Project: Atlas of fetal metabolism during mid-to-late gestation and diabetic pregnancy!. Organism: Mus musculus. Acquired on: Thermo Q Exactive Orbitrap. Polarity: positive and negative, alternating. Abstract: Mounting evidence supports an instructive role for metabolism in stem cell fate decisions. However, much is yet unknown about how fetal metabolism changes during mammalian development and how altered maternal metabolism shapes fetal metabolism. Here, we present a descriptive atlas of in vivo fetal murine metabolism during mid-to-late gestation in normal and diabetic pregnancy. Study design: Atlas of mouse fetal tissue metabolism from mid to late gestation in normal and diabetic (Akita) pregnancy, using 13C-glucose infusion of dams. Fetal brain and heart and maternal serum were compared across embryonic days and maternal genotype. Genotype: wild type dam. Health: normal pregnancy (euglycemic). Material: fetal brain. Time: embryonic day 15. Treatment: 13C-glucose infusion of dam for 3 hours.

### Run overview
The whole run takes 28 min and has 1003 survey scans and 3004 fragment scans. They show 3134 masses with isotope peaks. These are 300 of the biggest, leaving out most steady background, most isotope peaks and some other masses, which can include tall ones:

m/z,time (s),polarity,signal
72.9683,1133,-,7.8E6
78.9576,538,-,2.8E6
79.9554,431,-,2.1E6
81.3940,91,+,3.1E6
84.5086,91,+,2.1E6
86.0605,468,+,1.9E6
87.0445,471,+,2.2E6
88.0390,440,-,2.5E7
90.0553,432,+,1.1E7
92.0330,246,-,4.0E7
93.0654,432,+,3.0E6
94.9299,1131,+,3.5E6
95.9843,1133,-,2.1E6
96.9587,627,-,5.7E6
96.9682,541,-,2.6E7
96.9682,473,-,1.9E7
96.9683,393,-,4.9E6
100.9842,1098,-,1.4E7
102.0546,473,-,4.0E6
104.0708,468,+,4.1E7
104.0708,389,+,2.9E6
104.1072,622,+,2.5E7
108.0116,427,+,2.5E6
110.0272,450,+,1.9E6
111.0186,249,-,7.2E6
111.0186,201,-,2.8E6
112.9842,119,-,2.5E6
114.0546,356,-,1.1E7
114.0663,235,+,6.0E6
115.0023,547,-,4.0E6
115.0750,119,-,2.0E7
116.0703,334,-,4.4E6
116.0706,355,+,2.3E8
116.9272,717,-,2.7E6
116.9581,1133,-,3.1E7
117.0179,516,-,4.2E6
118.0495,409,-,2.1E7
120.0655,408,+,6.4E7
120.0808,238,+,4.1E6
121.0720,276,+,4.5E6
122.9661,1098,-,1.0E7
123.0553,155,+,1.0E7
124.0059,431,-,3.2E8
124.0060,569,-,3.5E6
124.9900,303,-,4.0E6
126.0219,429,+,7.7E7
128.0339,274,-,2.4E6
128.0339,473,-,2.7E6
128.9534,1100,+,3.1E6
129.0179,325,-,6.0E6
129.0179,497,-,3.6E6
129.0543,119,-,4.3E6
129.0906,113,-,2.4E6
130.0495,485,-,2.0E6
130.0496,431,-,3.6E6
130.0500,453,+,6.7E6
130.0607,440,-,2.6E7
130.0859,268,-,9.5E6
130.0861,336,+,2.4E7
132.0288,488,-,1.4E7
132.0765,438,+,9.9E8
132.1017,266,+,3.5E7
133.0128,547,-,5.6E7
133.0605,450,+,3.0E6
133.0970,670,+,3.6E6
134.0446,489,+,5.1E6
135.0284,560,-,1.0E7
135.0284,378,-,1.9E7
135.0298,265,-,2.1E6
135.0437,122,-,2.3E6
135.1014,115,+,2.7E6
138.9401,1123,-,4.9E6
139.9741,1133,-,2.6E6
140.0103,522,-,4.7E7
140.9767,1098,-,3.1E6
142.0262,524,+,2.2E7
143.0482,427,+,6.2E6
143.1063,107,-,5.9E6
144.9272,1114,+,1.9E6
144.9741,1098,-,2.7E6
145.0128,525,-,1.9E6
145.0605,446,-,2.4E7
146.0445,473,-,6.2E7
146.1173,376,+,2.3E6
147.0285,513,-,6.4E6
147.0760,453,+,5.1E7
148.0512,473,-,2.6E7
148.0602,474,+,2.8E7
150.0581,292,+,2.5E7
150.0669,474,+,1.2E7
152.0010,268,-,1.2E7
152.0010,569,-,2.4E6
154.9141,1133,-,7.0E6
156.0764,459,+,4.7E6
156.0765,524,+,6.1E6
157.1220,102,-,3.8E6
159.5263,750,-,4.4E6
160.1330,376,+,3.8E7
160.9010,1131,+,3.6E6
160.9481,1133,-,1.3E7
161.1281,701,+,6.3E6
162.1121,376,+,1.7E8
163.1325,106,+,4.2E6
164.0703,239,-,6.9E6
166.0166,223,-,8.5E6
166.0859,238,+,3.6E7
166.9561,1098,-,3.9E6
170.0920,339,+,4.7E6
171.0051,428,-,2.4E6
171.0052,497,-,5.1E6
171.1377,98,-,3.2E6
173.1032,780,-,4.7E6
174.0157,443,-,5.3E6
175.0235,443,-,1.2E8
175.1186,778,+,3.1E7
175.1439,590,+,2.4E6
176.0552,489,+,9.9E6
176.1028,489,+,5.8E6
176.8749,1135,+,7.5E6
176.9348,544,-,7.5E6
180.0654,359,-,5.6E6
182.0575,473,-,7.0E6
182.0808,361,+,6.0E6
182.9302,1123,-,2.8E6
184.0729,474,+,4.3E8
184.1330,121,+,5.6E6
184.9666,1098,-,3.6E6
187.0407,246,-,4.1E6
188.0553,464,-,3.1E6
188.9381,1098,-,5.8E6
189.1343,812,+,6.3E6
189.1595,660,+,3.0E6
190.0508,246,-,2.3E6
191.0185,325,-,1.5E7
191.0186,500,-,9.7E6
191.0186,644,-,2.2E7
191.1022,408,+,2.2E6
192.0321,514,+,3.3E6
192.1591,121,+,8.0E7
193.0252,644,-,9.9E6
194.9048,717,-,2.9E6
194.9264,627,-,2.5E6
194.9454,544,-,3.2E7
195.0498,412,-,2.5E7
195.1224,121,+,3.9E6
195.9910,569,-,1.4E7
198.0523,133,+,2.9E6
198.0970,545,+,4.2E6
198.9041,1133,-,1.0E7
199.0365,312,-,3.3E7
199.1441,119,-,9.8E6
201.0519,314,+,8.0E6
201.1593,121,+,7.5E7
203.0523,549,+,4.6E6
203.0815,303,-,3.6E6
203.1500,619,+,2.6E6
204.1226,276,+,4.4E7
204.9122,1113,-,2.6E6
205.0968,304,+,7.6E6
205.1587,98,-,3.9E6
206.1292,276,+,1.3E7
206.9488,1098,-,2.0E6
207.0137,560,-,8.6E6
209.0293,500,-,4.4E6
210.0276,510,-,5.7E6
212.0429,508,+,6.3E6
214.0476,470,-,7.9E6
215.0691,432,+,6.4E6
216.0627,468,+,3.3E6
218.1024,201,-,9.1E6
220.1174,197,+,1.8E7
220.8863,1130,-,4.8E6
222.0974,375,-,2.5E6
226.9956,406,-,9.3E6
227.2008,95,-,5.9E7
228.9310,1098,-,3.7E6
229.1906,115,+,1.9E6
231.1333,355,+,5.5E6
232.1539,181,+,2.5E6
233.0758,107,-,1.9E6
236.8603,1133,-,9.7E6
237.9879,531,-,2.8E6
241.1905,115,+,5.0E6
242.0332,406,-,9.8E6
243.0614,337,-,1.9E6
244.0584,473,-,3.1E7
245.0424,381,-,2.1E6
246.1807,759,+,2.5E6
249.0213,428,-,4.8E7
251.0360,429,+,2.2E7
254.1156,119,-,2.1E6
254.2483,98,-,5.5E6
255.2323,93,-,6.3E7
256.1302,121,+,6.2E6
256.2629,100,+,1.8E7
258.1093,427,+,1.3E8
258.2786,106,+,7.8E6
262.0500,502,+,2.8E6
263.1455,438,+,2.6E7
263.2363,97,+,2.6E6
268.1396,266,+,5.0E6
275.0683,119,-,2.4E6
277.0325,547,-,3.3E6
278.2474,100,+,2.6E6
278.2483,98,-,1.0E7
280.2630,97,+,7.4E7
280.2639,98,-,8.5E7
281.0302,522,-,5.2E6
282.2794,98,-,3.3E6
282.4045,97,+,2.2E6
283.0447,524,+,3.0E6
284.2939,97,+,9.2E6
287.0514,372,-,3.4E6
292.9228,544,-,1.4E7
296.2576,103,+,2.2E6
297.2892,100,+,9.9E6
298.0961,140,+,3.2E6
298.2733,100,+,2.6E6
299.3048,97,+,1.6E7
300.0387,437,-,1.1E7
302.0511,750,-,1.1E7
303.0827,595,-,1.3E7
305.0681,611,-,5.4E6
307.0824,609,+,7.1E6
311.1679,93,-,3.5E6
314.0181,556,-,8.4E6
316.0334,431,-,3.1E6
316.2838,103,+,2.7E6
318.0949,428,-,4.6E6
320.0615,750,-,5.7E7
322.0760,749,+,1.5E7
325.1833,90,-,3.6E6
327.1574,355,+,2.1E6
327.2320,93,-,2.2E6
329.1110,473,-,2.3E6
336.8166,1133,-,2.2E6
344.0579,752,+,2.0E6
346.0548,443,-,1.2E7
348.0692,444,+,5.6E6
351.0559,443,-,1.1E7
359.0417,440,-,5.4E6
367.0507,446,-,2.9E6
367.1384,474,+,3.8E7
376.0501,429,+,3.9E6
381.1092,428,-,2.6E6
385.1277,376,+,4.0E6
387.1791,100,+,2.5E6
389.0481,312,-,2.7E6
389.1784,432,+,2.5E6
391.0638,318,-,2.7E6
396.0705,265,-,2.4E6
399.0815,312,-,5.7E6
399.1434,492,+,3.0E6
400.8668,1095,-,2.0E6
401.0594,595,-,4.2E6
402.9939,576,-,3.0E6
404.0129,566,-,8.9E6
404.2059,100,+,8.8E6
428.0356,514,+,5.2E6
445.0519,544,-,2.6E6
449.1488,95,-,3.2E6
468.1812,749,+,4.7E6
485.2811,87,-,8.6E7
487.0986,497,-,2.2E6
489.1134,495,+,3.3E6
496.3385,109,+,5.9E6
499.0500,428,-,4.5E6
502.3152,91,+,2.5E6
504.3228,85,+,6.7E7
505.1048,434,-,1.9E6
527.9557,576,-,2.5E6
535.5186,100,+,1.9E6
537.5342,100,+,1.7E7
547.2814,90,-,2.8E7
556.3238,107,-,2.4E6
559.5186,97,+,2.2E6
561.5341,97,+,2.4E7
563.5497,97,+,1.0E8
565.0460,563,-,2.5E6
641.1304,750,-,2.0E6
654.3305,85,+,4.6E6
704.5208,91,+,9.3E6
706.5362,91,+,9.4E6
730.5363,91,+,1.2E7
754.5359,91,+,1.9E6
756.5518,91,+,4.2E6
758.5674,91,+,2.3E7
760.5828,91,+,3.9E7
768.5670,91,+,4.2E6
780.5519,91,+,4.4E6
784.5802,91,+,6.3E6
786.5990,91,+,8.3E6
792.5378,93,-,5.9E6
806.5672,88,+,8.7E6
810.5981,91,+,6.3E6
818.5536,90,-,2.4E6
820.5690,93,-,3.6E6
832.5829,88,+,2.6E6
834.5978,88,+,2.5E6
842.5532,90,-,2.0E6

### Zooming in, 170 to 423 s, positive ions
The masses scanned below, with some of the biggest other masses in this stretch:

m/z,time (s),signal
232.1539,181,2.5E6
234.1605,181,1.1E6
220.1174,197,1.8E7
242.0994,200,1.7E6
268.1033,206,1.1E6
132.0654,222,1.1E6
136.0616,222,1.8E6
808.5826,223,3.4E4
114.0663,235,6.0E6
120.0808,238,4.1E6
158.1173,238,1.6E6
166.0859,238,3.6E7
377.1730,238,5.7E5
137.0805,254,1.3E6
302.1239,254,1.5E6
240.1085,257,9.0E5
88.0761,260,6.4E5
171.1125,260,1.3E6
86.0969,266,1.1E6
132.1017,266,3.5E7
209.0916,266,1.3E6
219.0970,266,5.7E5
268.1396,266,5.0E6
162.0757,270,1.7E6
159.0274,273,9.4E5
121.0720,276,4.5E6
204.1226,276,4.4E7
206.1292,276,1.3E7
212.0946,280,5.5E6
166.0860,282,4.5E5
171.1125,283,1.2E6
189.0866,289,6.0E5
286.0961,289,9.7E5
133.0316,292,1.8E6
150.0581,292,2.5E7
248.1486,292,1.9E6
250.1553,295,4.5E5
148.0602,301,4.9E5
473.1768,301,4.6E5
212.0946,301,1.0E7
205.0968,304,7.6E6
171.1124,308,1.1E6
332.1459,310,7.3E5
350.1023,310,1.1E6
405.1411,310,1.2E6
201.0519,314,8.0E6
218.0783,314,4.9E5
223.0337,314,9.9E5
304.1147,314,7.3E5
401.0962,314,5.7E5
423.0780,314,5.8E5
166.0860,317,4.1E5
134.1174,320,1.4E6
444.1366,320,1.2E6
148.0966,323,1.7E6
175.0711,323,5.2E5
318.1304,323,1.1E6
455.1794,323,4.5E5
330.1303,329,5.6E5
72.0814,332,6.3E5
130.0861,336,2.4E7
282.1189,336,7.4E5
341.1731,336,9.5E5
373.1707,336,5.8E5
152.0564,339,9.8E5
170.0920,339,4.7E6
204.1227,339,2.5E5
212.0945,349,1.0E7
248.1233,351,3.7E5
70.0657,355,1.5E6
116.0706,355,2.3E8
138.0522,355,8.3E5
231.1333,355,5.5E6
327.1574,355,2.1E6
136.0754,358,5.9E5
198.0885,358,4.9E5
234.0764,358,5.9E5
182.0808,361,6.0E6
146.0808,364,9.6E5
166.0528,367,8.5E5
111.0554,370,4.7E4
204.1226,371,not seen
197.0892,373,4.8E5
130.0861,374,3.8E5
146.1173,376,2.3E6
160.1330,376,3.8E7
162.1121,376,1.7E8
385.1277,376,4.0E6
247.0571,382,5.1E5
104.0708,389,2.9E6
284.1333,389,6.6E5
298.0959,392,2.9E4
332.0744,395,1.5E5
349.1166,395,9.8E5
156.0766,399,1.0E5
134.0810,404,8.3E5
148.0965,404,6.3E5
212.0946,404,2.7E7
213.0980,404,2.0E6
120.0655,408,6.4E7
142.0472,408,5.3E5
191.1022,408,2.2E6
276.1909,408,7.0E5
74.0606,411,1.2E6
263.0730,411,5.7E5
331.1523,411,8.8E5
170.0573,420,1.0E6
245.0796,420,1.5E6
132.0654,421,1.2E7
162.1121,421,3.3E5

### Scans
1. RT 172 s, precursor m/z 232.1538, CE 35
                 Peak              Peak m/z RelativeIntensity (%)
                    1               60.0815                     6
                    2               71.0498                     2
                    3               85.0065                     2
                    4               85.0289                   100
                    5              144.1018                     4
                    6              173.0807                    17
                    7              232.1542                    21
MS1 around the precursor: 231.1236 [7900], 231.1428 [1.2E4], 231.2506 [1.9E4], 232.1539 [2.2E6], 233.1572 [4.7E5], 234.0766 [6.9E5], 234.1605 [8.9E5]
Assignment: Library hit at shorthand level: CAR 4:0 | C11H22NO4 | [M]+.
Peak formulas, by exact mass: 60.0815 = C3H10N+; 71.0498 = C4H7O+; 85.0289 = C4H5O2+; 144.1018 = C7H14NO2+ (C4H8O2 lost); 173.0807 = C8H13O4+ (C3H9N lost); 232.1542 = precursor

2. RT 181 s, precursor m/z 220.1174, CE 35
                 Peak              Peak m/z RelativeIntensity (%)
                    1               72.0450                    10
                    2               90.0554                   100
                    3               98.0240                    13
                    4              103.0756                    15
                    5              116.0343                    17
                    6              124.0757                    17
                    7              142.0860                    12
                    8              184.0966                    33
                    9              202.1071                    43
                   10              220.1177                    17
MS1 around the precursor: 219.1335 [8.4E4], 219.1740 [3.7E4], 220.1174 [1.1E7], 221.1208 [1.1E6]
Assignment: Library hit: pantothenic acid; C9H17NO5; [M+H]+; CC(C)(CO)C(O)C(=O)NCCC(=O)O.
Peak formulas, by exact mass: 72.0450 = C3H6NO+; 90.0554 = C3H8NO2+; 98.0240 = C4H4NO2+; 103.0756 = C5H11O2+; 116.0343 = C4H6NO3+; 124.0757 = C7H10NO+; 142.0860 = C7H12NO2+ (C2H6O3 lost); 184.0966 = C9H14NO3+ (2 H2O lost); 202.1071 = C9H16NO4+ (H2O lost); 220.1177 = precursor

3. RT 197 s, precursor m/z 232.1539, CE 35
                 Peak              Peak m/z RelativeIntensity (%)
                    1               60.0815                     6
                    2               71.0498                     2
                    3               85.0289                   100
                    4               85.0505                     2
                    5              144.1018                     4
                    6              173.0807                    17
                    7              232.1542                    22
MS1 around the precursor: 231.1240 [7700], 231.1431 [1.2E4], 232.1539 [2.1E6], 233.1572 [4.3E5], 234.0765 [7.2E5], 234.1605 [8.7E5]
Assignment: C11H22NO4, seen as [M]+: CAR 4:0. Belongs to acylcarnitine.
Peak formulas, by exact mass: 60.0815 = C3H10N+; 71.0498 = C4H7O+; 85.0289 = C4H5O2+; 144.1018 = C7H14NO2+ (C4H8O2 lost); 173.0807 = C8H13O4+ (C3H9N lost); 232.1542 = precursor

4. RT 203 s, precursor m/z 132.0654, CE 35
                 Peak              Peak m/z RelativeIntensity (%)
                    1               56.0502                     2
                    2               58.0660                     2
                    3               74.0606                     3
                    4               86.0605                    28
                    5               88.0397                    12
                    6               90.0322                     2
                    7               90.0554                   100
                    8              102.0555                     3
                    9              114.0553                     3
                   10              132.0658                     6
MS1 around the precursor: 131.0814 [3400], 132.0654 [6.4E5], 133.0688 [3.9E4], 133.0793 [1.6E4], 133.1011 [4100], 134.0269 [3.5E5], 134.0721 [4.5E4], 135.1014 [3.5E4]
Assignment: Ion C5H10NO3+, likely [M+H]+ of C5H9NO3; structure open. Class: Carboxylic acids and derivatives.
Candidates for C5H9NO3 [M+H]+, with the chance of each: 4-hydroxyproline, O=C(O)C1CC(O)CN1, p=0.32; N-acetylalanine, CC(=O)NC(C)C(=O)O, p=0.11; none of these, p=0.57
Peak formulas, by exact mass: 86.0605 = C4H8NO+ (CH2O2 lost); 88.0397 = C3H6NO2+ (C2H4O lost); 90.0554 = C3H8NO2+ (C2H2O lost); 132.0658 = precursor

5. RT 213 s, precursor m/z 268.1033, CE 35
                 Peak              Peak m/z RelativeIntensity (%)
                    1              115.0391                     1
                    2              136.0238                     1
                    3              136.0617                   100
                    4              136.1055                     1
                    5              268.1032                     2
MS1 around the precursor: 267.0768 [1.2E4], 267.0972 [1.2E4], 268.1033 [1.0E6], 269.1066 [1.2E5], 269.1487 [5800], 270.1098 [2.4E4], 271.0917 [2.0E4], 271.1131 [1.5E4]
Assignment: Composition C10H14N5O4+; not identified further.
Candidates for C10H13N5O4 [M+H]+, with the chance of each: Adenosine, Nc1ncnc2c1ncn2C1OC(CO)C(O)C1O, p=0.27; 2-(hydroxymethyl)-5-(2-imino-1H-purin-9-yl)oxolane-3,4-diol, N=c1nc2c(c[nH]1)ncn2C1OC(CO)C(O)C1O, p=0.06; Nc1nncc2c1ncn2C1OC(CO)C(O)C1O, p=0.03; none of these, p=0.64
Peak formulas, by exact mass: 136.0617 = C5H6N5+; 268.1032 = precursor

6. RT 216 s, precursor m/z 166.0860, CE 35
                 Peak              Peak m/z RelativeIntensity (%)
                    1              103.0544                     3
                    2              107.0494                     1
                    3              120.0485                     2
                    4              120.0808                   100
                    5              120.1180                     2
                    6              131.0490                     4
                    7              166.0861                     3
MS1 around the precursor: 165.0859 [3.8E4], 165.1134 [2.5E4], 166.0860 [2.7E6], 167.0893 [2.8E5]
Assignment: Phenylalanine, NC(Cc1ccccc1)C(=O)O; C9H11NO2, [M+H]+. No standard was run. Class: Carboxylic acids and derivatives.
Candidates for C9H11NO2 [M+H]+, with the chance of each: Phenylalanine, NC(Cc1ccccc1)C(=O)O, p=0.93; none of these, p=0.07
Peak formulas, by exact mass: 120.0808 = C8H10N+ phenylalanine immonium; 166.0861 = precursor

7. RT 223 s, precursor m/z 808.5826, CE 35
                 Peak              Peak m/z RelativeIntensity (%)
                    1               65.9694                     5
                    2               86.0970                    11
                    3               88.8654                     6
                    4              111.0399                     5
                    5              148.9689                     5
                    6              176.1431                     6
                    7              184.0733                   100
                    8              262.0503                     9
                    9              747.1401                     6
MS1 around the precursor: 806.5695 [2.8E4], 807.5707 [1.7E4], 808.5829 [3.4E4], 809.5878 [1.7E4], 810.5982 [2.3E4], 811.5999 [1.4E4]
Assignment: [M+H]+ of PC 38:5, C46H82NO8P (rule-based lipid annotation).
Peak formulas, by exact mass: 86.0970 = C5H12N+; 176.1431 = C12H18N+; 184.0733 = C5H15NO4P+

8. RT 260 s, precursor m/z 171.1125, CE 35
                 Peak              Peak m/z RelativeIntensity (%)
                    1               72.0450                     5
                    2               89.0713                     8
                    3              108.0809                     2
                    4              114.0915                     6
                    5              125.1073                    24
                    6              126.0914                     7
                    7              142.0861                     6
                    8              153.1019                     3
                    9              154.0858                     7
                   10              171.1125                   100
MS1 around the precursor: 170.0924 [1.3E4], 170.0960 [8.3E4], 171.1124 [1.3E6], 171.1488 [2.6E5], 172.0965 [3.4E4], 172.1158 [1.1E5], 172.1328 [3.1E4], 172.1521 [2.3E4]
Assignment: Composition C8H15N2O2+; not identified further.
Candidates for C8H14N2O2 [M+H]+, with the chance of each: 1,5-diazecane-2,6-dione, O=C1CCCCNC(=O)CCN1, p=0.10; none of these, p=0.90
Peak formulas, by exact mass: 72.0450 = C3H6NO+ (C5H9NO lost); 89.0713 = C3H9N2O+ (C5H6O lost); 108.0809 = C7H10N+ (CH5NO2 lost); 114.0915 = C6H12NO+ (C2H3NO lost); 125.1073 = C7H13N2+ (CH2O2 lost); 126.0914 = C7H12NO+ (CH3NO lost); 142.0861 = C7H12NO2+ (CH3N lost); 153.1019 = C8H13N2O+ (H2O lost); 154.0858 = C8H12NO2+ (NH3 lost); 171.1125 = precursor

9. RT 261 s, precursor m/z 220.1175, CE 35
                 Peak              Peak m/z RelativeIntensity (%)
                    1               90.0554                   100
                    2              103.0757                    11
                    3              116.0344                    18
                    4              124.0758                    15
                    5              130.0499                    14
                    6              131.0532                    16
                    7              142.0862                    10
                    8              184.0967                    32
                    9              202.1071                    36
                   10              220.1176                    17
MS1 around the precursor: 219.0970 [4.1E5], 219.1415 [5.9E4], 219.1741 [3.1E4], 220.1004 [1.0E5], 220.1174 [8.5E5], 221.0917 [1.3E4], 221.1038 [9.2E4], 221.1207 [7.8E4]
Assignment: Putatively pantothenic acid (C9H17NO5, [M+H]+): CC(C)(CO)C(O)C(=O)NCCC(=O)O.
Peak formulas, by exact mass: 90.0554 = C3H8NO2+; 103.0757 = C5H11O2+; 116.0344 = C4H6NO3+; 124.0758 = C7H10NO+; 142.0862 = C7H12NO2+ (C2H6O3 lost); 184.0967 = C9H14NO3+ (2 H2O lost); 202.1071 = C9H16NO4+ (H2O lost); 220.1176 = precursor

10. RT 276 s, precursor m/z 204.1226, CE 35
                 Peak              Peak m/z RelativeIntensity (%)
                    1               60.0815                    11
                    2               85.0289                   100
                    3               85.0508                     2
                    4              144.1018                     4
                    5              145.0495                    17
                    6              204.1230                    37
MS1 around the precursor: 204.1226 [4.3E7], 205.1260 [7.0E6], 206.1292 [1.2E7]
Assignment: Composition C9H18NO4+; not identified further. Class: Carboxylic acids and derivatives.
Peak formulas, by exact mass: 60.0815 = C3H10N+; 85.0289 = C4H5O2+; 144.1018 = C7H14NO2+ (C2H4O2 lost); 145.0495 = C6H9O4+ (C3H9N lost); 204.1230 = precursor

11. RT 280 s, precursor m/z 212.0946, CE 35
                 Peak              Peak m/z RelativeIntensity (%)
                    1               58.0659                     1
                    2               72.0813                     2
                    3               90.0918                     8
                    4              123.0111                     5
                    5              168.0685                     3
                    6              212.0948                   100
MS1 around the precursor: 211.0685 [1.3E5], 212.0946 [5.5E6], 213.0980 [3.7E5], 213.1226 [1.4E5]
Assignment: Composition C7H18NO4S+; not identified further. Class: Organic sulfonic acids and derivatives.
Peak formulas, by exact mass: 58.0659 = C3H8N+; 72.0813 = C4H10N+; 90.0918 = C4H12NO+; 123.0111 = C3H7O3S+ (C4H11NO lost); 168.0685 = C5H14NO3S+ (C2H4O lost); 212.0948 = precursor

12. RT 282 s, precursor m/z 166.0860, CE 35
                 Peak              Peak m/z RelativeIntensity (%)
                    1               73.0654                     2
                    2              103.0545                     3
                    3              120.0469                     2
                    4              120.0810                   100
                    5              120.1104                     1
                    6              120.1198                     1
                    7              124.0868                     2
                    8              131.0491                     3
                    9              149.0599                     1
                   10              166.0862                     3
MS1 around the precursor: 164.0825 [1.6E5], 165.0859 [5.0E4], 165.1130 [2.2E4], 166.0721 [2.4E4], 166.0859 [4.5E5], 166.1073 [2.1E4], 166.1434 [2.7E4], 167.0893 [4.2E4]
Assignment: Phenylalanine, NC(Cc1ccccc1)C(=O)O; C9H11NO2, [M+H]+. No standard was run. Class: Carboxylic acids and derivatives.
Candidates for C9H11NO2 [M+H]+, with the chance of each: Phenylalanine, NC(Cc1ccccc1)C(=O)O, p=0.93; none of these, p=0.07
Peak formulas, by exact mass: 120.0810 = C8H10N+ phenylalanine immonium; 166.0862 = precursor

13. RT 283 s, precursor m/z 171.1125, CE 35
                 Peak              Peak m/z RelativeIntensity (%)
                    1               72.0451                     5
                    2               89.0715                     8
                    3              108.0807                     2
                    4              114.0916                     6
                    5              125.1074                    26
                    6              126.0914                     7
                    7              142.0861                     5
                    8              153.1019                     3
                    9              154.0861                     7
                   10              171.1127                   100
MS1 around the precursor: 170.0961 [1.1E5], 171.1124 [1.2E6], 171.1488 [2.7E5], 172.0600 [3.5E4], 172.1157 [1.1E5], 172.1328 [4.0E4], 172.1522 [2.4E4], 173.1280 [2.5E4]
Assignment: Composition C8H15N2O2+; not identified further.
Candidates for C8H14N2O2 [M+H]+, with the chance of each: 1,5-diazecane-2,6-dione, O=C1CCCCNC(=O)CCN1, p=0.10; none of these, p=0.90
Peak formulas, by exact mass: 72.0451 = C3H6NO+ (C5H9NO lost); 89.0715 = C3H9N2O+ (C5H6O lost); 108.0807 = C7H10N+ (CH5NO2 lost); 114.0916 = C6H12NO+ (C2H3NO lost); 125.1074 = C7H13N2+ (CH2O2 lost); 126.0914 = C7H12NO+ (CH3NO lost); 142.0861 = C7H12NO2+ (CH3N lost); 153.1019 = C8H13N2O+ (H2O lost); 154.0861 = C8H12NO2+ (NH3 lost); 171.1127 = precursor

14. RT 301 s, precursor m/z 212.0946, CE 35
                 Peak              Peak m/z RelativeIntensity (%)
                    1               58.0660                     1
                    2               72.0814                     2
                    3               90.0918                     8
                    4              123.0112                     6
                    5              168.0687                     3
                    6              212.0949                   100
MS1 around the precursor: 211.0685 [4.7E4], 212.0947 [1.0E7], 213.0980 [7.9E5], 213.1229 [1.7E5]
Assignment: Composition C7H18NO4S+; not identified further. Class: Organic sulfonic acids and derivatives.
Peak formulas, by exact mass: 58.0660 = C3H8N+; 72.0814 = C4H10N+; 90.0918 = C4H12NO+; 123.0112 = C3H7O3S+ (C4H11NO lost); 168.0687 = C5H14NO3S+ (C2H4O lost); 212.0949 = precursor

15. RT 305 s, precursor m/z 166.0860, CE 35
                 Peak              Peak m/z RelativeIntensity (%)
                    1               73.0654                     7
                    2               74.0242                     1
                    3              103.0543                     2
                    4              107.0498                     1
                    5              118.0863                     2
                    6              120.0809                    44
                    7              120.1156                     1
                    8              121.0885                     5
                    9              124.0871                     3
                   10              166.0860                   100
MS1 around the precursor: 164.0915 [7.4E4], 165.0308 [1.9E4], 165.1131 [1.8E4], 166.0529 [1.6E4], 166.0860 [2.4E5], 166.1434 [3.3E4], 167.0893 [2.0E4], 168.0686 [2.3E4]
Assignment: Phenylalanine, NC(Cc1ccccc1)C(=O)O; C9H11NO2, [M+H]+. No standard was run. Class: Carboxylic acids and derivatives.
Candidates for C9H11NO2 [M+H]+, with the chance of each: Phenylalanine, NC(Cc1ccccc1)C(=O)O, p=0.90; none of these, p=0.10
Peak formulas, by exact mass: 73.0654 = C4H9O+ (C5H3NO lost); 103.0543 = C8H7+ (CH5NO2 lost); 120.0809 = C8H10N+ phenylalanine immonium; 121.0885 = C8H11N+•; 166.0860 = precursor

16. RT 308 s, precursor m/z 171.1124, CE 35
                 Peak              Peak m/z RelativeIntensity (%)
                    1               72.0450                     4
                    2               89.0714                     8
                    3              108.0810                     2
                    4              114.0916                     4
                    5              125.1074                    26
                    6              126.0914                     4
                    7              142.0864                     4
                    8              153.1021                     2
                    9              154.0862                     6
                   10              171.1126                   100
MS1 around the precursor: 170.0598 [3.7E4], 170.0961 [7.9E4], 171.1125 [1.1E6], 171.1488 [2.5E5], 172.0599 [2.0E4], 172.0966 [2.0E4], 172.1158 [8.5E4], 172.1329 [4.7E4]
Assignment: Composition C8H15N2O2+; not identified further.
Candidates for C8H14N2O2 [M+H]+, with the chance of each: 1,5-diazecane-2,6-dione, O=C1CCCCNC(=O)CCN1, p=0.10; none of these, p=0.90
Peak formulas, by exact mass: 72.0450 = C3H6NO+ (C5H9NO lost); 89.0714 = C3H9N2O+ (C5H6O lost); 108.0810 = C7H10N+ (CH5NO2 lost); 114.0916 = C6H12NO+ (C2H3NO lost); 125.1074 = C7H13N2+ (CH2O2 lost); 126.0914 = C7H12NO+ (CH3NO lost); 142.0864 = C7H12NO2+ (CH3N lost); 153.1021 = C8H13N2O+ (H2O lost); 154.0862 = C8H12NO2+ (NH3 lost); 171.1126 = precursor

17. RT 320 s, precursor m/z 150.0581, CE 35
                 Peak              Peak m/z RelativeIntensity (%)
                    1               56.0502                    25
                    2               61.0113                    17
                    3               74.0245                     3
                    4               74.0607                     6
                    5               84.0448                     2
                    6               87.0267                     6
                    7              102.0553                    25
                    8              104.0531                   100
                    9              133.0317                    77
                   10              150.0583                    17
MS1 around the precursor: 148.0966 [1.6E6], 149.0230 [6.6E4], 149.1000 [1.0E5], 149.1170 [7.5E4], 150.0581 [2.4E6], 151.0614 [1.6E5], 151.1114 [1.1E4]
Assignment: Level 2: Methionine | C5H11NO2S | [M+H]+ | CSCCC(N)C(=O)O.
Peak formulas, by exact mass: 56.0502 = C3H6N+ (C2H6O2S lost); 61.0113 = C2H5S+ (C3H7NO2 lost); 74.0245 = C2H4NO2+ (C3H8S lost); 74.0607 = C3H8NO+ (C2H4OS lost); 87.0267 = C4H7S+ (CH5NO2 lost); 102.0553 = C4H8NO2+ (CH4S lost); 104.0531 = C4H10NS+ (CH2O2 lost); 133.0317 = C5H9O2S+ (NH3 lost); 150.0583 = precursor

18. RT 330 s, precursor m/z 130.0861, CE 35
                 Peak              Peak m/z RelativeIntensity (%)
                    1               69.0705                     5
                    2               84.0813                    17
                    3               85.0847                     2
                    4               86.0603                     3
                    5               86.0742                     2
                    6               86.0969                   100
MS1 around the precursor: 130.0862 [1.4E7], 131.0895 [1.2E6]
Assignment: Composition C6H12NO2+; not identified further.
Peak formulas, by exact mass: 69.0705 = C5H9+ (CH3NO2 lost); 84.0813 = C5H10N+ (CH2O2 lost); 86.0969 = C5H12N+ (CO2 lost)

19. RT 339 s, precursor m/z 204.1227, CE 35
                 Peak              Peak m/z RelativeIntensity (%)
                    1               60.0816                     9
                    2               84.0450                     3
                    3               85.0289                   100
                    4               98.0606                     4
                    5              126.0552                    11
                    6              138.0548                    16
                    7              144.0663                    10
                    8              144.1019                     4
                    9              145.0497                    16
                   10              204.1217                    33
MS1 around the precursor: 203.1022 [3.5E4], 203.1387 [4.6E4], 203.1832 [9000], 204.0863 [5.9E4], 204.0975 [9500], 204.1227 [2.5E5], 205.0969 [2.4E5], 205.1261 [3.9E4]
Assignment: Composition C9H18NO4+; not identified further. Class: Fatty Acyls.
Peak formulas, by exact mass: 60.0816 = C3H10N+; 85.0289 = C4H5O2+; 98.0606 = C5H8NO+; 126.0552 = C6H8NO2+; 138.0548 = C7H8NO2+; 144.0663 = C6H10NO3+ (C3H8O lost); 145.0497 = C6H9O4+ (C3H9N lost); 204.1217 = precursor

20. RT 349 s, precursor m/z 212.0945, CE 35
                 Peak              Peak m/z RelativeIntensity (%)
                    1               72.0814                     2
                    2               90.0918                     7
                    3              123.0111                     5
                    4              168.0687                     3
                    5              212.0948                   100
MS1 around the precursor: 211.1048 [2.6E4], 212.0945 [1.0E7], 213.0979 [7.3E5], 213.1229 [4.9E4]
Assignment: Composition C7H18NO4S+; not identified further. Class: Organic sulfonic acids and derivatives.
Peak formulas, by exact mass: 72.0814 = C4H10N+; 90.0918 = C4H12NO+; 123.0111 = C3H7O3S+ (C4H11NO lost); 168.0687 = C5H14NO3S+ (C2H4O lost); 212.0948 = precursor

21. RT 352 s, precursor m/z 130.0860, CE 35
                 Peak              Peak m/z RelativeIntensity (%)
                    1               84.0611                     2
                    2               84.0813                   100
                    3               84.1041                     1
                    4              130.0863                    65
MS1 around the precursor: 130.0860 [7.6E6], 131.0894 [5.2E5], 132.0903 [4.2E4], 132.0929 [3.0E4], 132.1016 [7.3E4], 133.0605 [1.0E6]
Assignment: Ion C6H12NO2+, likely [M+H]+ of C6H11NO2; structure open. Class: Carboxylic acids and derivatives.
Peak formulas, by exact mass: 84.0813 = C5H10N+ (CH2O2 lost); 130.0863 = precursor

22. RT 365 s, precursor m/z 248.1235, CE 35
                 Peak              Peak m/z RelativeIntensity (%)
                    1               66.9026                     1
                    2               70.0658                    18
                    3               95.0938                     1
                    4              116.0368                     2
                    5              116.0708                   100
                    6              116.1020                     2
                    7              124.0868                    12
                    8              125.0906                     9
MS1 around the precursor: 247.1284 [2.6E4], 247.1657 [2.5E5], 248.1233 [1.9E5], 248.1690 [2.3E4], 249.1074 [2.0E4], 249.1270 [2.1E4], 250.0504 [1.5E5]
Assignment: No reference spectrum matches. Ranked ion formulas (unconfirmed): C9H18N3O5+, score 0.82. The first would be C9H17N3O5 as [M+H]+. Assuming C9H18N3O5+: assigned ions: 124.0868 C6H10N3+, 116.0708 C5H10NO2+, 70.0658 C4H8N+.

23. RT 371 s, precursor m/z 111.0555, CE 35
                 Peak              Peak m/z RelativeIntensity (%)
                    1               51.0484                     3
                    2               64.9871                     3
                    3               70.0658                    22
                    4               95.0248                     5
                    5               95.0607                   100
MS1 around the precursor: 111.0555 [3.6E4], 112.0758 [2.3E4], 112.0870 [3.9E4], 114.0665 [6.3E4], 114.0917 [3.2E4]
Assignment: Tentative composition C5H7N2O+. A better scan would help confirm this.

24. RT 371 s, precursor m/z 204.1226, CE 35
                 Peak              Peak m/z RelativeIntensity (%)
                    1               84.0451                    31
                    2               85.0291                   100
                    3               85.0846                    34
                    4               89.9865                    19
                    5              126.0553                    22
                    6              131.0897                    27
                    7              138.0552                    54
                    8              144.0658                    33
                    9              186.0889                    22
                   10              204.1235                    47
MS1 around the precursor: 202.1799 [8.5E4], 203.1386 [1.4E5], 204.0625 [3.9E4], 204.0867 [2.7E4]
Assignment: Composition C9H18NO4+; not identified further.
Peak formulas, by exact mass: 84.0451 = C4H6NO+; 85.0291 = C4H5O2+; 126.0553 = C6H8NO2+; 138.0552 = C7H8NO2+; 144.0658 = C6H10NO3+ (C3H8O lost); 204.1235 = precursor

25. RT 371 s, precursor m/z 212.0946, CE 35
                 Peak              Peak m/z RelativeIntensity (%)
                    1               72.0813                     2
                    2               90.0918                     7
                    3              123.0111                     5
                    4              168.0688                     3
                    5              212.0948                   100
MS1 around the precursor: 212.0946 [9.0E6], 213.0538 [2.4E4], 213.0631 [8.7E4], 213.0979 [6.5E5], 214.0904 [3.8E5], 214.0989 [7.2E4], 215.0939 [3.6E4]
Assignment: Composition C7H18NO4S+; not identified further. Class: Organic sulfonic acids and derivatives.
Peak formulas, by exact mass: 72.0813 = C4H10N+; 90.0918 = C4H12NO+; 123.0111 = C3H7O3S+ (C4H11NO lost); 168.0688 = C5H14NO3S+ (C2H4O lost); 212.0948 = precursor

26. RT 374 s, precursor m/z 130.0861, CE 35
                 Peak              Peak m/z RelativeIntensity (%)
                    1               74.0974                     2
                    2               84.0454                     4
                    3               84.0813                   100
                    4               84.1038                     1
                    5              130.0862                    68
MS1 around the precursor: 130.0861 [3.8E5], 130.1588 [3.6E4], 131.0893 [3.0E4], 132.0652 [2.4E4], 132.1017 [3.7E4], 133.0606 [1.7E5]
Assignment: Ion C6H12NO2+, likely [M+H]+ of C6H11NO2; structure open. Class: Carboxylic acids and derivatives.
Peak formulas, by exact mass: 84.0813 = C5H10N+ (CH2O2 lost); 130.0862 = precursor

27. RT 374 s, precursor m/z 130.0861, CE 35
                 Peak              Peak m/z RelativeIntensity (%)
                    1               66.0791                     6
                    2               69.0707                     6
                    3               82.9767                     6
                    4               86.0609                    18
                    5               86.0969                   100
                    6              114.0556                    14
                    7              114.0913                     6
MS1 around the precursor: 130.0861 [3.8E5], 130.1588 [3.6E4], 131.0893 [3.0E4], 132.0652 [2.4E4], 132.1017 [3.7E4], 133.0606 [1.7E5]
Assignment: Composition C6H12NO2+; not identified further.
Peak formulas, by exact mass: 69.0707 = C5H9+ (CH3NO2 lost); 86.0609 = C4H8NO+ (C2H4O lost); 86.0969 = C5H12N+ (CO2 lost); 114.0556 = C5H8NO2+ (CH4 lost)

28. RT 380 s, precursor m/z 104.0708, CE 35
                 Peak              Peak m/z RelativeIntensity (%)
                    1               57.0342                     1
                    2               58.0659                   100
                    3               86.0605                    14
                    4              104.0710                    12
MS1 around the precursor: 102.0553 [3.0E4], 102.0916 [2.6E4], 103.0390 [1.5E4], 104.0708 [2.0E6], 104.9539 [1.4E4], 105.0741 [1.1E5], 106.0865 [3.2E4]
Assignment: Likely 3-aminoisobutanoic acid, CC(CN)C(=O)O (C4H9NO2, [M+H]+).
Candidates for C4H9NO2 [M+H]+, with the chance of each: 3-aminoisobutanoic acid, CC(CN)C(=O)O, p=0.70; none of these, p=0.30
Peak formulas, by exact mass: 58.0659 = C3H8N+ (CH2O2 lost); 86.0605 = C4H8NO+ (H2O lost); 104.0710 = precursor

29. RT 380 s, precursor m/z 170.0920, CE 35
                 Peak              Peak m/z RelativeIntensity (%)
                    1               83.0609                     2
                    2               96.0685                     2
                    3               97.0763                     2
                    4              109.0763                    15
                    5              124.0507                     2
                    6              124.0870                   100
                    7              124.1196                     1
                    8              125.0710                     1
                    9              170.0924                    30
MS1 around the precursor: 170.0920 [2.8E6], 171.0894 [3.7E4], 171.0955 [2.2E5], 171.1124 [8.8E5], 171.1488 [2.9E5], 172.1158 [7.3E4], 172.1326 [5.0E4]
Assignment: Likely 1-Methyl-L-histidine, Cn1cnc(CC(N)C(=O)O)c1 (C7H11N3O2, [M+H]+). Class: Carboxylic acids and derivatives.
Candidates for C7H11N3O2 [M+H]+, with the chance of each: 1-Methyl-L-histidine, Cn1cnc(CC(N)C(=O)O)c1, p=0.79; 3-methylhistidine, Cn1cncc1CC(N)C(=O)O, p=0.04; none of these, p=0.17
Peak formulas, by exact mass: 109.0763 = C6H9N2+ (CH3NO2 lost); 124.0870 = C6H10N3+ (CH2O2 lost); 170.0924 = precursor

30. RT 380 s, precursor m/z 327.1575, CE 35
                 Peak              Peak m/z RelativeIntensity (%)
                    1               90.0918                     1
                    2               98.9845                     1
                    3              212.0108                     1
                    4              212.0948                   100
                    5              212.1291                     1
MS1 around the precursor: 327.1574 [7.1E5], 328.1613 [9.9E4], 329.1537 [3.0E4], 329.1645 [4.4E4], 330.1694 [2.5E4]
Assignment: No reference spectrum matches. Ranked ion formulas (unconfirmed): C12H27N2O6S+, score 0.44.

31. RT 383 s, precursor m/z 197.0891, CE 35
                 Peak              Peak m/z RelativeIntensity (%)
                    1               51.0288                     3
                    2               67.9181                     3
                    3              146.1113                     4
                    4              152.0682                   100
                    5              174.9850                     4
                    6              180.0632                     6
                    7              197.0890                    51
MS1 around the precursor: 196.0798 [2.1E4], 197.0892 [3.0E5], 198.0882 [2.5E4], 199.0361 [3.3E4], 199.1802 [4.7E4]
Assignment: Ion C7H14N2NaO3+, likely [M+Na]+ of C7H14N2O3; structure open. A better scan would help confirm this.
Candidates for C7H14N2O3 [M+Na]+, with the chance of each: N-epsilon-Formyl-L-lysine, NC(CCCCNC=O)C(=O)O, p=0.16; none of these, p=0.84
Peak formulas, by exact mass: 152.0682 = C6H11NNaO2+ (CH3NO lost); 180.0632 = C7H11NNaO3+ (NH3 lost); 197.0890 = precursor

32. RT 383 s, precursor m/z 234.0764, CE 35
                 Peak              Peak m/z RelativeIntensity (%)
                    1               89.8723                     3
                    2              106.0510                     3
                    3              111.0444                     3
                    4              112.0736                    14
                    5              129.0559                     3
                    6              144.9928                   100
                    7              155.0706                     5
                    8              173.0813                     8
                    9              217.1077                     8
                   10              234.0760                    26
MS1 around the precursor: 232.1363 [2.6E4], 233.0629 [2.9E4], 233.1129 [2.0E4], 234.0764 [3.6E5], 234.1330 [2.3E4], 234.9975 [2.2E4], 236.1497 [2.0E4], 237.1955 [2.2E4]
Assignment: Tentatively C[N+](C)(CCO)CCCS(=O)(=O)[O-] (C7H17NO4S, [M+Na]+).
Candidates for C7H17NO4S [M+Na]+, with the chance of each: C[N+](C)(CCO)CCCS(=O)(=O)[O-], p=0.58; none of these, p=0.42
Peak formulas, by exact mass: 112.0736 = C4H11NNaO+; 144.9928 = C3H6NaO3S+ (C4H11NO lost); 234.0760 = precursor

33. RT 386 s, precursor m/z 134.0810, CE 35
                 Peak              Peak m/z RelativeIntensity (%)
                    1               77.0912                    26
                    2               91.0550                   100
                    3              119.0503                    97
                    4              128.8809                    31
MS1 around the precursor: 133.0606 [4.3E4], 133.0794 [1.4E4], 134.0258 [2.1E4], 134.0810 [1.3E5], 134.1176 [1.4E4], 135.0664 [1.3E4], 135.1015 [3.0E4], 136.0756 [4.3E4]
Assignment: Composition C5H12NO3+; not identified further. Much of the strong signal is not assigned to this ion.

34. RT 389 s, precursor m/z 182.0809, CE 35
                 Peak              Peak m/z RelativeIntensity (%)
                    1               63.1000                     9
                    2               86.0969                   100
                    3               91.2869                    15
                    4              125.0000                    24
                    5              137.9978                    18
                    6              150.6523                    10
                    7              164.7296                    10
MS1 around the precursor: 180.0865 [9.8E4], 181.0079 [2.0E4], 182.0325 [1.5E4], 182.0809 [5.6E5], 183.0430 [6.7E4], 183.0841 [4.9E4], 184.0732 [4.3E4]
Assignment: Composition C9H12NO3+; not identified further. A better scan would help confirm this.

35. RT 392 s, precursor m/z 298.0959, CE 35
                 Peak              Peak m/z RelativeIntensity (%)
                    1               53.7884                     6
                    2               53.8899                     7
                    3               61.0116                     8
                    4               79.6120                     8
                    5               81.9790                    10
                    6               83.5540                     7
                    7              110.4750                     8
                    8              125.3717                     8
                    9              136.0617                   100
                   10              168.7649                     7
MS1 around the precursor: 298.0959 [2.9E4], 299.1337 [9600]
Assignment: Composition C11H16N5O3S+; not identified further.
Peak formulas, by exact mass: 61.0116 = C2H5S+; 136.0617 = C5H6N5+

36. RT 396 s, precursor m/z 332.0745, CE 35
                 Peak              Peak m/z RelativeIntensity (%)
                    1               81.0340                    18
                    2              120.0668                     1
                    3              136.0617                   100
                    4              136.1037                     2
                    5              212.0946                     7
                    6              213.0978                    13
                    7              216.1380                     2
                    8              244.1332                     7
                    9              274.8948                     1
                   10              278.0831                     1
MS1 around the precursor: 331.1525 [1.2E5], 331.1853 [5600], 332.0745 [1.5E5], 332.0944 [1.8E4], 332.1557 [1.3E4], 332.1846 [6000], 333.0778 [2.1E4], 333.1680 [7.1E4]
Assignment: Tentatively Deoxyadenosine monophosphate, Nc1ncnc2c1ncn2C1CC(O)C(COP(=O)(O)O)O1 (C10H14N5O6P, [M+H]+).
Candidates for C10H14N5O6P [M+H]+, with the chance of each: Deoxyadenosine monophosphate, Nc1ncnc2c1ncn2C1CC(O)C(COP(=O)(O)O)O1, p=0.68; Nc1ncc2ncn(C3CC(O)C(COP(=O)(O)O)O3)c2n1, p=0.03; none of these, p=0.29
Peak formulas, by exact mass: 81.0340 = C5H5O+; 136.0617 = C5H6N5+; 213.0978 = C8H13N4O3+

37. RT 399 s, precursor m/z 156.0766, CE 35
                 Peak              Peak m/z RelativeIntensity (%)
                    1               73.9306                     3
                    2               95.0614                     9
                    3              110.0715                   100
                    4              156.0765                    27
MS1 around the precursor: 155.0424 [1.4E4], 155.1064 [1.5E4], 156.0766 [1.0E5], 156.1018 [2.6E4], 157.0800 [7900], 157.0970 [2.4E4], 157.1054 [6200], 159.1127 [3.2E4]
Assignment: Ion C6H10N3O2+, likely [M+H]+ of C6H9N3O2; structure open.
Candidates for C6H9N3O2 [M+H]+, with the chance of each: histidine, NC(Cc1c[nH]cn1)C(=O)O, p=0.38; 3-(1-Pyrazolyl)-alanine, NC(Cn1cccn1)C(=O)O, p=0.05; Cc1ncc(N)n1CC(=O)O (in silico), p=0.04; none of these, p=0.53
Peak formulas, by exact mass: 95.0614 = C5H7N2+ (CH3NO2 lost); 110.0715 = C5H8N3+ (CH2O2 lost); 156.0765 = precursor

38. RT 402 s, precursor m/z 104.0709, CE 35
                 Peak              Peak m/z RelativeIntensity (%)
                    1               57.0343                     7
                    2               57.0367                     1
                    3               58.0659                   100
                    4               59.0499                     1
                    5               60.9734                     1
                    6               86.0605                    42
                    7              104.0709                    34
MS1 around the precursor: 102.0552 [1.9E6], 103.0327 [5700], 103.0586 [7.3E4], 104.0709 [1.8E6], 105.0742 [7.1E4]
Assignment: Likely 3-aminoisobutanoic acid, CC(CN)C(=O)O (C4H9NO2, [M+H]+).
Candidates for C4H9NO2 [M+H]+, with the chance of each: 3-aminoisobutanoic acid, CC(CN)C(=O)O, p=0.70; none of these, p=0.30
Peak formulas, by exact mass: 57.0343 = C3H5O+ (CH5NO lost); 58.0659 = C3H8N+ (CH2O2 lost); 86.0605 = C4H8NO+ (H2O lost); 104.0709 = precursor

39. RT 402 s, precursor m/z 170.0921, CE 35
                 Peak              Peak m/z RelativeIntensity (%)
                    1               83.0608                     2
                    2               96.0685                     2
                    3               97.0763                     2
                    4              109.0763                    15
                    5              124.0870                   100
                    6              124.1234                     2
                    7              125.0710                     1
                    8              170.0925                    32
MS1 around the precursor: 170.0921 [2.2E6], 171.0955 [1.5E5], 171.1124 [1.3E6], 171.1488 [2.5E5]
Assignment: Likely 1-Methyl-L-histidine, Cn1cnc(CC(N)C(=O)O)c1 (C7H11N3O2, [M+H]+). Class: Carboxylic acids and derivatives.
Candidates for C7H11N3O2 [M+H]+, with the chance of each: 1-Methyl-L-histidine, Cn1cnc(CC(N)C(=O)O)c1, p=0.79; 3-methylhistidine, Cn1cncc1CC(N)C(=O)O, p=0.04; none of these, p=0.17
Peak formulas, by exact mass: 109.0763 = C6H9N2+ (CH3NO2 lost); 124.0870 = C6H10N3+ (CH2O2 lost); 170.0925 = precursor

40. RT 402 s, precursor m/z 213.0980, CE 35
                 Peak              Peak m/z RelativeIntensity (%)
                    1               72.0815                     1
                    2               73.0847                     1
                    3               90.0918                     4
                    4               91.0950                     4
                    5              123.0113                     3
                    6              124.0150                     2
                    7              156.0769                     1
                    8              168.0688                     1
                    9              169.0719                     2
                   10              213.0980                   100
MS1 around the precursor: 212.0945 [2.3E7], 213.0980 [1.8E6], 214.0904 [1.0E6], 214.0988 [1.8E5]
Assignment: Composition C7H18NO4S+; not identified further. What was isolated is the M+1 isotope of that ion.

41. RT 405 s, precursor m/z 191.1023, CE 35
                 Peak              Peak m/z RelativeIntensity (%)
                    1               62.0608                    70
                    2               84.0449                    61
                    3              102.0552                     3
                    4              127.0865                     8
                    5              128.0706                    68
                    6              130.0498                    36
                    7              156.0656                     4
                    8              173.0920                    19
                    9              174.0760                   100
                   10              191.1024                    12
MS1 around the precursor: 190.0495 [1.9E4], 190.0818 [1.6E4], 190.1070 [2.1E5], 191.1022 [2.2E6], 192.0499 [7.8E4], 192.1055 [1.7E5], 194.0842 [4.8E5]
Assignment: Tentatively n5-(2-hydroxyethyl)-l-glutamine, NC(CCC(=O)NCCO)C(=O)O (C7H14N2O4, [M+H]+). Class: Carboxylic acids and derivatives.
Candidates for C7H14N2O4 [M+H]+, with the chance of each: n5-(2-hydroxyethyl)-l-glutamine, NC(CCC(=O)NCCO)C(=O)O, p=0.65; 2-amino-5-(2-aminoethoxy)-5-oxopentanoic acid, NCCOC(=O)CCC(N)C(=O)O, p=0.12; none of these, p=0.23
Peak formulas, by exact mass: 62.0608 = C2H8NO+; 84.0449 = C4H6NO+; 127.0865 = C6H11N2O+ (CH2O2 + H2O lost); 128.0706 = C6H10NO2+ (CH5NO2 lost); 130.0498 = C5H8NO3+ (C2H7NO lost); 173.0920 = C7H13N2O3+ (H2O lost); 174.0760 = C7H12NO4+ (NH3 lost); 191.1024 = precursor

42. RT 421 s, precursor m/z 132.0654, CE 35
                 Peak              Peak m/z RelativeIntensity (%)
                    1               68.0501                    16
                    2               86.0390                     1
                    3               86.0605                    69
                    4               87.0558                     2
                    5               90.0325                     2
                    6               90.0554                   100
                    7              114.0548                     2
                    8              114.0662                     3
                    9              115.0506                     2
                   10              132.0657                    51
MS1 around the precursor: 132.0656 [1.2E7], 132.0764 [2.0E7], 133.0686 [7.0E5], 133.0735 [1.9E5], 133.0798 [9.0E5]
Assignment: Ion C5H10NO3+, likely [M+H]+ of C5H9NO3; structure open. Class: Carboxylic acids and derivatives.
Candidates for C5H9NO3 [M+H]+, with the chance of each: N-acetylalanine, CC(=O)NC(C)C(=O)O, p=0.42; none of these, p=0.58
Peak formulas, by exact mass: 68.0501 = C4H6N+ (CH2O2 + H2O lost); 86.0605 = C4H8NO+ (CH2O2 lost); 90.0554 = C3H8NO2+ (C2H2O lost); 132.0657 = precursor

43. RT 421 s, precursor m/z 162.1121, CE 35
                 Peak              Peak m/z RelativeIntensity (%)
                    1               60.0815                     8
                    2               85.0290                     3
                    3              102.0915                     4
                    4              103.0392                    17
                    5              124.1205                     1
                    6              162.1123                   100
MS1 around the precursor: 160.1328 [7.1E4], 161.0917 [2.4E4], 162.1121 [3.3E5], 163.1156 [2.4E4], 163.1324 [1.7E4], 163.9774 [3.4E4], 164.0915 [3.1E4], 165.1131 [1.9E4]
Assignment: Composition C7H16NO3+; not identified further.
Peak formulas, by exact mass: 60.0815 = C3H10N+; 85.0290 = C4H5O2+; 102.0915 = C5H12NO+ (C2H4O2 lost); 103.0392 = C4H7O3+ (C3H9N lost); 162.1123 = precursor

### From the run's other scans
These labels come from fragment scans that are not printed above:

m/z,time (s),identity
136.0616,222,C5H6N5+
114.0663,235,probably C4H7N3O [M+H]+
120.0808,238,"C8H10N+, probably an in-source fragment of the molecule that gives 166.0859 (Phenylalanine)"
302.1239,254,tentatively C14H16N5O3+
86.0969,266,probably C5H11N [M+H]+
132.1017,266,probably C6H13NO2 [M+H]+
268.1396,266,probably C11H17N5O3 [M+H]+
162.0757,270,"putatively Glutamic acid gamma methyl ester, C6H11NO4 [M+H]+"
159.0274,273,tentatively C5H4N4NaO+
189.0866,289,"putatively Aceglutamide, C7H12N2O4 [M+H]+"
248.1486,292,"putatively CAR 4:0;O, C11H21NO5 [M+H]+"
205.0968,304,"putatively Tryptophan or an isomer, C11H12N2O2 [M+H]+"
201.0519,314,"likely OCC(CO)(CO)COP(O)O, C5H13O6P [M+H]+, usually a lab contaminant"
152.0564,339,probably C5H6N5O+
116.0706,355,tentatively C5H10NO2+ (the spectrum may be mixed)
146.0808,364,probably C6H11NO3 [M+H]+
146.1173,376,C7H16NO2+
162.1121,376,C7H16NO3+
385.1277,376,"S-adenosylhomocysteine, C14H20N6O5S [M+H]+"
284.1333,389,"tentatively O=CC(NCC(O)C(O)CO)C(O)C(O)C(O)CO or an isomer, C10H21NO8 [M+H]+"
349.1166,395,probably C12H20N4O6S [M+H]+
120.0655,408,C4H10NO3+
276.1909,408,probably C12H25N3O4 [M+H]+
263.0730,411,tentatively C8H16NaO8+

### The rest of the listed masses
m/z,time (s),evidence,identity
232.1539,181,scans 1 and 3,"putatively CAR 4:0, C11H22NO4 [M]+"
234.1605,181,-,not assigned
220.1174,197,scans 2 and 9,"putatively pantothenic acid, C9H17NO5 [M+H]+"
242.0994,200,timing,probably [M+Na]+ of the molecule that gives 220.1174 (putatively pantothenic acid)
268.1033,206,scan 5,C10H14N5O4+
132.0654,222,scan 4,probably C5H9NO3 [M+H]+
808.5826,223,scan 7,"PC 38:5, C46H82NO8P [M+H]+"
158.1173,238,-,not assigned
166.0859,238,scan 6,"Phenylalanine, C9H11NO2 [M+H]+"
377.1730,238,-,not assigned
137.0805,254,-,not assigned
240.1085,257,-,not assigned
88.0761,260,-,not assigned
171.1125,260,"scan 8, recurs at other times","C8H15N2O2+ (perhaps background, or a peak's tail)"
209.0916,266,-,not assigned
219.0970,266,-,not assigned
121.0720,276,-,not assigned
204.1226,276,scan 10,C9H18NO4+
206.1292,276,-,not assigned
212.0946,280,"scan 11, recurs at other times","C7H18NO4S+ (perhaps background, or a peak's tail)"
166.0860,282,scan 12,"Phenylalanine, C9H11NO2 [M+H]+"
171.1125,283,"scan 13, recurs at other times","C8H15N2O2+ (perhaps background, or a peak's tail)"
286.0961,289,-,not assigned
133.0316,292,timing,probably [M+H-NH3]+ of the molecule that gives 150.0581 (putatively Methionine)
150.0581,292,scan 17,"putatively Methionine, C5H11NO2S [M+H]+"
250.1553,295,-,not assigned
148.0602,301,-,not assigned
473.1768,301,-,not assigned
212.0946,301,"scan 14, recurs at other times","C7H18NO4S+ (perhaps background, or a peak's tail)"
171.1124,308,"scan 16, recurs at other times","C8H15N2O2+ (perhaps background, or a peak's tail)"
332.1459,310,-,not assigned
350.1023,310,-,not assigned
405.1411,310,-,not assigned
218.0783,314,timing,"probably [M+NH4]+ of the molecule that gives 201.0519 (likely OCC(CO)(CO)COP(O)O), usually a lab contaminant"
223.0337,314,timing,"probably [M+Na]+ of the molecule that gives 201.0519 (likely OCC(CO)(CO)COP(O)O), usually a lab contaminant"
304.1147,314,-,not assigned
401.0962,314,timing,"probably [2M+H]+ of the molecule that gives 201.0519 (likely OCC(CO)(CO)COP(O)O), usually a lab contaminant"
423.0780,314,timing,"probably [2M+Na]+ of the molecule that gives 201.0519 (likely OCC(CO)(CO)COP(O)O), usually a lab contaminant"
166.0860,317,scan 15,"Phenylalanine, C9H11NO2 [M+H]+"
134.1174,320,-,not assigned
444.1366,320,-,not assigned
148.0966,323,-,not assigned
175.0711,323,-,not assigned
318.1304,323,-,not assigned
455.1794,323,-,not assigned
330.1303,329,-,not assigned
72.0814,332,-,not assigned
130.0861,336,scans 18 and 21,probably C6H11NO2 [M+H]+
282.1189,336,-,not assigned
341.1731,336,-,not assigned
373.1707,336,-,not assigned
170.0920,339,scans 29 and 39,"likely 1-Methyl-L-histidine, C7H11N3O2 [M+H]+"
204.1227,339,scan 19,C9H18NO4+
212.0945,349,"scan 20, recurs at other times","C7H18NO4S+ (perhaps background, or a peak's tail)"
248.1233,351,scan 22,not assigned
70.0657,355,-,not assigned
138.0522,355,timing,probably [M+Na]+ of the molecule that gives 116.0706 (tentatively C5H9NO2)
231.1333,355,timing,probably [2M+H]+ of the molecule that gives 116.0706 (tentatively C5H9NO2)
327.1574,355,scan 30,not assigned
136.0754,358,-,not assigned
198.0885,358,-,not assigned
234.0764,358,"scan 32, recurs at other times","tentatively C[N+](C)(CCO)CCCS(=O)(=O)[O-], C7H17NO4S [M+Na]+, usually a lab contaminant (perhaps background, or a peak's tail)"
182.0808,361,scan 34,probably C9H12NO3+
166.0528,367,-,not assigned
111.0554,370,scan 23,tentatively C5H7N2O+
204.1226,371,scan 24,"C9H18NO4+ (not in the survey scan, so doubtful)"
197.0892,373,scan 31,probably C7H14N2O3 [M+Na]+
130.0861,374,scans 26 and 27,probably C6H11NO2 [M+H]+
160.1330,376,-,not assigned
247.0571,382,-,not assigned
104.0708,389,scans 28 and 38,"likely 3-aminoisobutanoic acid, C4H9NO2 [M+H]+"
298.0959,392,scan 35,C11H16N5O3S+
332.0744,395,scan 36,"tentatively Deoxyadenosine monophosphate, C10H14N5O6P [M+H]+"
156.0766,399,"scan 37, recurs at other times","probably C6H9N3O2 [M+H]+ (perhaps background, or a peak's tail)"
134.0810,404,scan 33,probably C5H12NO3+ (the spectrum may be mixed)
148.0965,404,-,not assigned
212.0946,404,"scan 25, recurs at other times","C7H18NO4S+ (perhaps background, or a peak's tail)"
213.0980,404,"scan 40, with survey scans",probably an isotope peak of 212.0946
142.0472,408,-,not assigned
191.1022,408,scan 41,"tentatively n5-(2-hydroxyethyl)-l-glutamine, C7H14N2O4 [M+H]+"
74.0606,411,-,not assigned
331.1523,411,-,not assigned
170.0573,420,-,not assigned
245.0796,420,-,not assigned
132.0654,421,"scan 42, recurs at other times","probably C5H9NO3 [M+H]+ (perhaps background, or a peak's tail)"
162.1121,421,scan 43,C7H16NO3+

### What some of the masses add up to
- At 197 s, 2 masses probably come from one molecule, putatively pantothenic acid (C9H17NO5): 220.1174 [M+H]+ and 242.0994 [M+Na]+.
- At 238 s, 2 masses probably come from one molecule, Phenylalanine (C9H11NO2): 166.0859 [M+H]+ and 120.0808 fragment.
- At 292 s, 2 masses probably come from one molecule, putatively Methionine (C5H11NO2S): 150.0581 [M+H]+ and 133.0316 [M+H-NH3]+.
- At 314 s, 5 masses probably come from one molecule, likely OCC(CO)(CO)COP(O)O (C5H13O6P), usually a lab contaminant: 201.0519 [M+H]+, 223.0337 [M+Na]+, 218.0783 [M+NH4]+, 401.0962 [2M+H]+ and 423.0780 [2M+Na]+.
- At 355 s, 3 masses probably come from one molecule, C5H9NO2: 116.0706 [M+H]+, 138.0522 [M+Na]+ and 231.1333 [2M+H]+.